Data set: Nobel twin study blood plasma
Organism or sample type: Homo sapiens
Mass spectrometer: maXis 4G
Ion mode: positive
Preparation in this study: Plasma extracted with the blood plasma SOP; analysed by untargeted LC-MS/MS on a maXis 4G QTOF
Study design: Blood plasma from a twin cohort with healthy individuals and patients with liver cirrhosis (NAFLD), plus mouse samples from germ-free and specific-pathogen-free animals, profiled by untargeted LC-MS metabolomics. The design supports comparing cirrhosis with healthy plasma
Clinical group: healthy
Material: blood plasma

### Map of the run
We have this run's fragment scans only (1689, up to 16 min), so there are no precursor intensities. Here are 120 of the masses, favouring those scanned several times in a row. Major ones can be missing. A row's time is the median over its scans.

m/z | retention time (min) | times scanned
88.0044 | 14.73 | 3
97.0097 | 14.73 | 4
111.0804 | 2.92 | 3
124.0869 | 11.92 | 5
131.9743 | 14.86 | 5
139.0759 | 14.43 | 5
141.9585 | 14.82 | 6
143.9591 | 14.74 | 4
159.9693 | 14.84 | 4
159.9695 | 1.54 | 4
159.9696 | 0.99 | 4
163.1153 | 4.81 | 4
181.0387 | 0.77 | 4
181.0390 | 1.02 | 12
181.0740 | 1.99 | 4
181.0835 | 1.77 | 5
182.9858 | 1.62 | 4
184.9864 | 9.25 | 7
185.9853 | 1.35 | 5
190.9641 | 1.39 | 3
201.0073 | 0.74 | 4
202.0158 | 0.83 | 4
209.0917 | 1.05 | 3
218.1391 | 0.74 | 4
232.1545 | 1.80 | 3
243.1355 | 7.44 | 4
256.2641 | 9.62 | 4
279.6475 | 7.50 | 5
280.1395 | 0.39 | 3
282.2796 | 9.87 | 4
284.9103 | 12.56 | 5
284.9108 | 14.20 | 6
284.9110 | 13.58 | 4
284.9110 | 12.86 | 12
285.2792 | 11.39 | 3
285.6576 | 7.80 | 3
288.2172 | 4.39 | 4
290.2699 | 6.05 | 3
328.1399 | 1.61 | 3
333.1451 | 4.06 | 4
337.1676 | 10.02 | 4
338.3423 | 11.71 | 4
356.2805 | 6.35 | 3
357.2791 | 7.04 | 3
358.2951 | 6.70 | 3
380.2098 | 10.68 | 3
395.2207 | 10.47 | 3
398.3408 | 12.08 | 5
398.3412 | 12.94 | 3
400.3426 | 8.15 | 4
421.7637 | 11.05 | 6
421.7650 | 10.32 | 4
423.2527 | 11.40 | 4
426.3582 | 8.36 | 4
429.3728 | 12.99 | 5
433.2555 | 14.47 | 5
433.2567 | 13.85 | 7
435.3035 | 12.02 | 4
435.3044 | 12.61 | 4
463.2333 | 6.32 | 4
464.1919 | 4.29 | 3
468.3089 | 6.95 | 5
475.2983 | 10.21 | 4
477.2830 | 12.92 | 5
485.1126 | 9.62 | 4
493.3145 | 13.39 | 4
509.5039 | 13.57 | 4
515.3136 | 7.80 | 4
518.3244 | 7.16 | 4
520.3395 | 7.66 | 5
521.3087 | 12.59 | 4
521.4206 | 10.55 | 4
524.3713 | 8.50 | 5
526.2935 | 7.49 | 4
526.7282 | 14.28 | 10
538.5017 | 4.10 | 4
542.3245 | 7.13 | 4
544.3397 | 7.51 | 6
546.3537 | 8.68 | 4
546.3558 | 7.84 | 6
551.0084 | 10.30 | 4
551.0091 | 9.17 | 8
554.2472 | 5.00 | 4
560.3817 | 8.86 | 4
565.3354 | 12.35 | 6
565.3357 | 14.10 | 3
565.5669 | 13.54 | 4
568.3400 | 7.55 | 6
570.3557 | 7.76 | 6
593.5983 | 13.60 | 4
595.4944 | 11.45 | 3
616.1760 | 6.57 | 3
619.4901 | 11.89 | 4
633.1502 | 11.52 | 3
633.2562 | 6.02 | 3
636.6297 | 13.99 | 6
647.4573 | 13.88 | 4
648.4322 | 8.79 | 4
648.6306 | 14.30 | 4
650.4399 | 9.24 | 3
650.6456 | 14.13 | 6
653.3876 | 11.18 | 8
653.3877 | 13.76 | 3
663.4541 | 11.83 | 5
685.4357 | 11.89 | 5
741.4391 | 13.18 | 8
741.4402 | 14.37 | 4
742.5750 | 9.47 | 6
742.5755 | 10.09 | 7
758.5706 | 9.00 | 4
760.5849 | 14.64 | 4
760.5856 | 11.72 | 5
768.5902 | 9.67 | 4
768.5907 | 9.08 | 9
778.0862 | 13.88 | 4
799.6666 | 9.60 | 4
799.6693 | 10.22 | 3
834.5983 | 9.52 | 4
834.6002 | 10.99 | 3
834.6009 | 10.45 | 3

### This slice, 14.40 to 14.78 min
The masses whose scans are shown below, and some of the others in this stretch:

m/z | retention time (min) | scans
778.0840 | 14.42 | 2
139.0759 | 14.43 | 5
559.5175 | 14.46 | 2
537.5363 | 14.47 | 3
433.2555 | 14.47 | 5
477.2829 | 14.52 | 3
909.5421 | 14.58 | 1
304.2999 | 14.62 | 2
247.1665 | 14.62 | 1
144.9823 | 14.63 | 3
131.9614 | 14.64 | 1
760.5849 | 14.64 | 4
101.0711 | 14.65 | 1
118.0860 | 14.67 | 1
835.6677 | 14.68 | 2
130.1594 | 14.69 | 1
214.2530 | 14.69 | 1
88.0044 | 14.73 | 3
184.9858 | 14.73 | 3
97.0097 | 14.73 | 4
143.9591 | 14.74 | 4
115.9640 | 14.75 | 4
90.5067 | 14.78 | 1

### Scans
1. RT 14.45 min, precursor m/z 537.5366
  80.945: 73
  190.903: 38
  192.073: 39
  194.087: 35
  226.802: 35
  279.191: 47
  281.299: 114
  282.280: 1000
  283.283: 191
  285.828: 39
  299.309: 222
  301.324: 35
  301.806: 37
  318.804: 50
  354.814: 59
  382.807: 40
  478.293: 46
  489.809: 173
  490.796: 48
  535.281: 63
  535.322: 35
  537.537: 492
C34H69N2O2+; most likely C34H68N2O2 as [M+H]+. No structure assigned. Estimated probability 0.81. Likely class: Fatty Acyls.
Assigned peaks: 537.537 = C34H69N2O2+ precursor | 282.280 = C18H36NO+
Ranked candidates for C34H68N2O2 [M+H]+: N-[2-(hexadecanoylamino)ethyl]hexadecanamide, CCCCCCCCCCCCCCCC(=O)NCCNC(=O)CCCCCCCCCCCCCCC, p=0.38 | 2-hexyl-N-[2-(2-hexyldecanoylamino)ethyl]decanamide, CCCCCCCCC(CCCCCC)C(=O)NCCNC(=O)C(CCCCCC)CCCCCCCC, p=0.04 | none of these, p=0.58

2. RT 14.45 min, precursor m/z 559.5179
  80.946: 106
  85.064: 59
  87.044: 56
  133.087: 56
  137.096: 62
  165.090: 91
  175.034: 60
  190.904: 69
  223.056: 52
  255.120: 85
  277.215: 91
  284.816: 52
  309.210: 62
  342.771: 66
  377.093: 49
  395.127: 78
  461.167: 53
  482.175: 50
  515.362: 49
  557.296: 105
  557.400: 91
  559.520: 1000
Comes out with scan 1, and together they fit one molecule, C34H68N2O2, as [M+H]+ there and [M+Na]+ here. So this ion is probably C34H68N2NaO2+.

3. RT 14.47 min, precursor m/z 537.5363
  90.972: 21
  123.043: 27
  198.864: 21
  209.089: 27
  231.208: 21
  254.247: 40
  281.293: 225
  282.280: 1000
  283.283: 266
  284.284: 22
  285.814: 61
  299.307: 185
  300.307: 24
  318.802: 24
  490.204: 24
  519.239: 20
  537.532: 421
C34H69N2O2+; most likely C34H68N2O2 as [M+H]+. No structure assigned. A better scan would help confirm this. Estimated probability 0.77.
Assigned peaks: 537.532 = C34H69N2O2+ precursor | 299.307 = C18H39N2O+ | 282.280 = C18H36NO+
Ranked candidates for C34H68N2O2 [M+H]+: N-[2-(hexadecanoylamino)ethyl]hexadecanamide, CCCCCCCCCCCCCCCC(=O)NCCNC(=O)CCCCCCCCCCCCCCC, p=0.25 | 2-hexyl-N-[2-(2-hexyldecanoylamino)ethyl]decanamide, CCCCCCCCC(CCCCCC)C(=O)NCCNC(=O)C(CCCCCC)CCCCCCCC, p=0.04 | none of these, p=0.71

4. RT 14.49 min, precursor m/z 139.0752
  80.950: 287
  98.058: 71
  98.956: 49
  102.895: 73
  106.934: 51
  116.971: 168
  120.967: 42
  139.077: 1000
C8H11O2+; most likely C8H10O2 as [M+H]+. No structure assigned.

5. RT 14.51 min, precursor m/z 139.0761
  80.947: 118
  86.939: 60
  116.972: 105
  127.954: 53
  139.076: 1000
Ion formula probably C8H11O2+.

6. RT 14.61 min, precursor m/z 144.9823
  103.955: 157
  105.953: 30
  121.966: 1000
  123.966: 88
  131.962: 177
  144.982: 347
Likely inorganic or metal-containing ion. Estimated probability 0.80.

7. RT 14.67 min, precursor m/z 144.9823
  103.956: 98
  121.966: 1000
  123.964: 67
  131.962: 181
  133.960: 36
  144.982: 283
Ion formula probably C5H2N2NaS+. This spectrum alone may not be enough to confirm it. Some main peaks are unassigned, so the spectrum may be mixed.

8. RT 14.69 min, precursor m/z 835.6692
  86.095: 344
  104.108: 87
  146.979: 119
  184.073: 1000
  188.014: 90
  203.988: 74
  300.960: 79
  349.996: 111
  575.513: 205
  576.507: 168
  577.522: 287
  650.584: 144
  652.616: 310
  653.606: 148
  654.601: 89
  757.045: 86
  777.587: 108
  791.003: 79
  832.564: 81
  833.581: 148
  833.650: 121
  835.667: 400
C49H92N2O6P+; most likely C49H91N2O6P as [M+H]+. No structure assigned. Estimated probability 0.75.
Assigned peaks: 835.667 = C49H92N2O6P+ precursor | 777.587 = C45H82N2O6P+ (C4H10 lost) | 184.073 = C5H15NO4P+ | 104.108 = C5H14NO+

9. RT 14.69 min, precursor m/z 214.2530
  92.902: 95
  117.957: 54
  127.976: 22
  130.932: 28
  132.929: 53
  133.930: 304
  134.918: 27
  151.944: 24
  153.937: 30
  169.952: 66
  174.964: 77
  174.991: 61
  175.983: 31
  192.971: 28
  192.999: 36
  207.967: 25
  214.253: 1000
Composition C14H32N+; not identified further.

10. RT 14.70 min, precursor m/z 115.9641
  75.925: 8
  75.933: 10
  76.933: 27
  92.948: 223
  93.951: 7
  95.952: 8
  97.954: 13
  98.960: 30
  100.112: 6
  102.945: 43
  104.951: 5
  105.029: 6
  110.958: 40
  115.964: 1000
Likely inorganic or metal-containing ion. Estimated probability 0.80.

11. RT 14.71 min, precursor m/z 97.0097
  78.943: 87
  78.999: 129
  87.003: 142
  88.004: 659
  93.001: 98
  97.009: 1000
Composition C2H3F2O2+; not identified further.

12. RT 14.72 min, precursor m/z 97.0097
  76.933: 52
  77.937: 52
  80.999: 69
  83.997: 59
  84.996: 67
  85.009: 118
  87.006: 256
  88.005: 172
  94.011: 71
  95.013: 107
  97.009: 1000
Ion formula probably C2H3F2O2+. A better scan would help confirm this.

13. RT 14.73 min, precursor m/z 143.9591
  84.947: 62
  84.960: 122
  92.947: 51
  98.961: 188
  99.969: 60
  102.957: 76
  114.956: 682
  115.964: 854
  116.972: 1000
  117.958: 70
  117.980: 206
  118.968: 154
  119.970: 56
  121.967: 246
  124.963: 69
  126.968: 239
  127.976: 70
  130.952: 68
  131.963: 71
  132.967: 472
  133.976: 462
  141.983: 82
Likely inorganic or metal-containing ion. Estimated probability 0.80.

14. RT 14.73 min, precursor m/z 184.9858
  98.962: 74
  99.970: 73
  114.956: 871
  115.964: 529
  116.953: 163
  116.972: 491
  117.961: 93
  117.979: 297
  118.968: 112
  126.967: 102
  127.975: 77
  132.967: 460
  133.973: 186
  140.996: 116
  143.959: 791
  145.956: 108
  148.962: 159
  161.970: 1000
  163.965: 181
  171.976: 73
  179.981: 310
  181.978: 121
Likely inorganic or metal-containing ion. Estimated probability 0.80.

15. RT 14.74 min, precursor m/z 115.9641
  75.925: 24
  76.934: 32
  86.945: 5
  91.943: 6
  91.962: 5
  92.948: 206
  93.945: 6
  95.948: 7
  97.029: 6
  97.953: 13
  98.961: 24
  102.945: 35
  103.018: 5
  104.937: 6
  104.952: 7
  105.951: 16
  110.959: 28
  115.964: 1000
Likely inorganic or metal-containing ion. Estimated probability 0.80.

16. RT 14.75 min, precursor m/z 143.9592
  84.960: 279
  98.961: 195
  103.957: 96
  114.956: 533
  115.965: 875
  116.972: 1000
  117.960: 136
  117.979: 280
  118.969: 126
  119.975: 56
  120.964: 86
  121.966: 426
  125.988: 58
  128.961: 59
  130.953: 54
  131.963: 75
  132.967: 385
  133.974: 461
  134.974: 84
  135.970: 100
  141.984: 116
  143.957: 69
Likely inorganic or metal-containing ion. Estimated probability 0.80.

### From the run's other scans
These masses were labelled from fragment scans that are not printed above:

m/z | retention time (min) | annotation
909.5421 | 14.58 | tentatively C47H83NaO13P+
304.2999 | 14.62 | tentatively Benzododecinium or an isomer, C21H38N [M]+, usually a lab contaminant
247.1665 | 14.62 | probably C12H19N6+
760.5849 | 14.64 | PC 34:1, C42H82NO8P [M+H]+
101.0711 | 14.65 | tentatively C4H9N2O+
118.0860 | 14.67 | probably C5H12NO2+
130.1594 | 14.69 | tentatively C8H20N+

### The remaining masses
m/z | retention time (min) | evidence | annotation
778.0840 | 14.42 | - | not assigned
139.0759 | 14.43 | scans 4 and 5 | probably C8H10O2 [M+H]+
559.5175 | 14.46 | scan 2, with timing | probably [M+Na]+ of the molecule that gives 537.5363 (C34H68N2O2)
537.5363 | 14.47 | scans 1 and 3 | probably C34H68N2O2 [M+H]+
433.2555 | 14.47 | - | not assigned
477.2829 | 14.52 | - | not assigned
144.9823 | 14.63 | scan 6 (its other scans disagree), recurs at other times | probably an inorganic or metal-containing ion (perhaps background, or a peak's tail)
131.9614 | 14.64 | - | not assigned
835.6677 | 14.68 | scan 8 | probably C49H91N2O6P [M+H]+
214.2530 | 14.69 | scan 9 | probably C14H32N+
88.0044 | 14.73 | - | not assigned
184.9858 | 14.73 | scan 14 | probably an inorganic or metal-containing ion
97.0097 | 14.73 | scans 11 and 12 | probably C2H3F2O2+
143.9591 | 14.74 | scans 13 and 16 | probably an inorganic or metal-containing ion
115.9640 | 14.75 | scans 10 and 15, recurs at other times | probably an inorganic or metal-containing ion (perhaps background, or a peak's tail)
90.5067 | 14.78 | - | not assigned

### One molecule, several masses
- At 14.47 min, 2 masses probably come from one molecule, C34H68N2O2: 537.5363 [M+H]+ and 559.5175 [M+Na]+.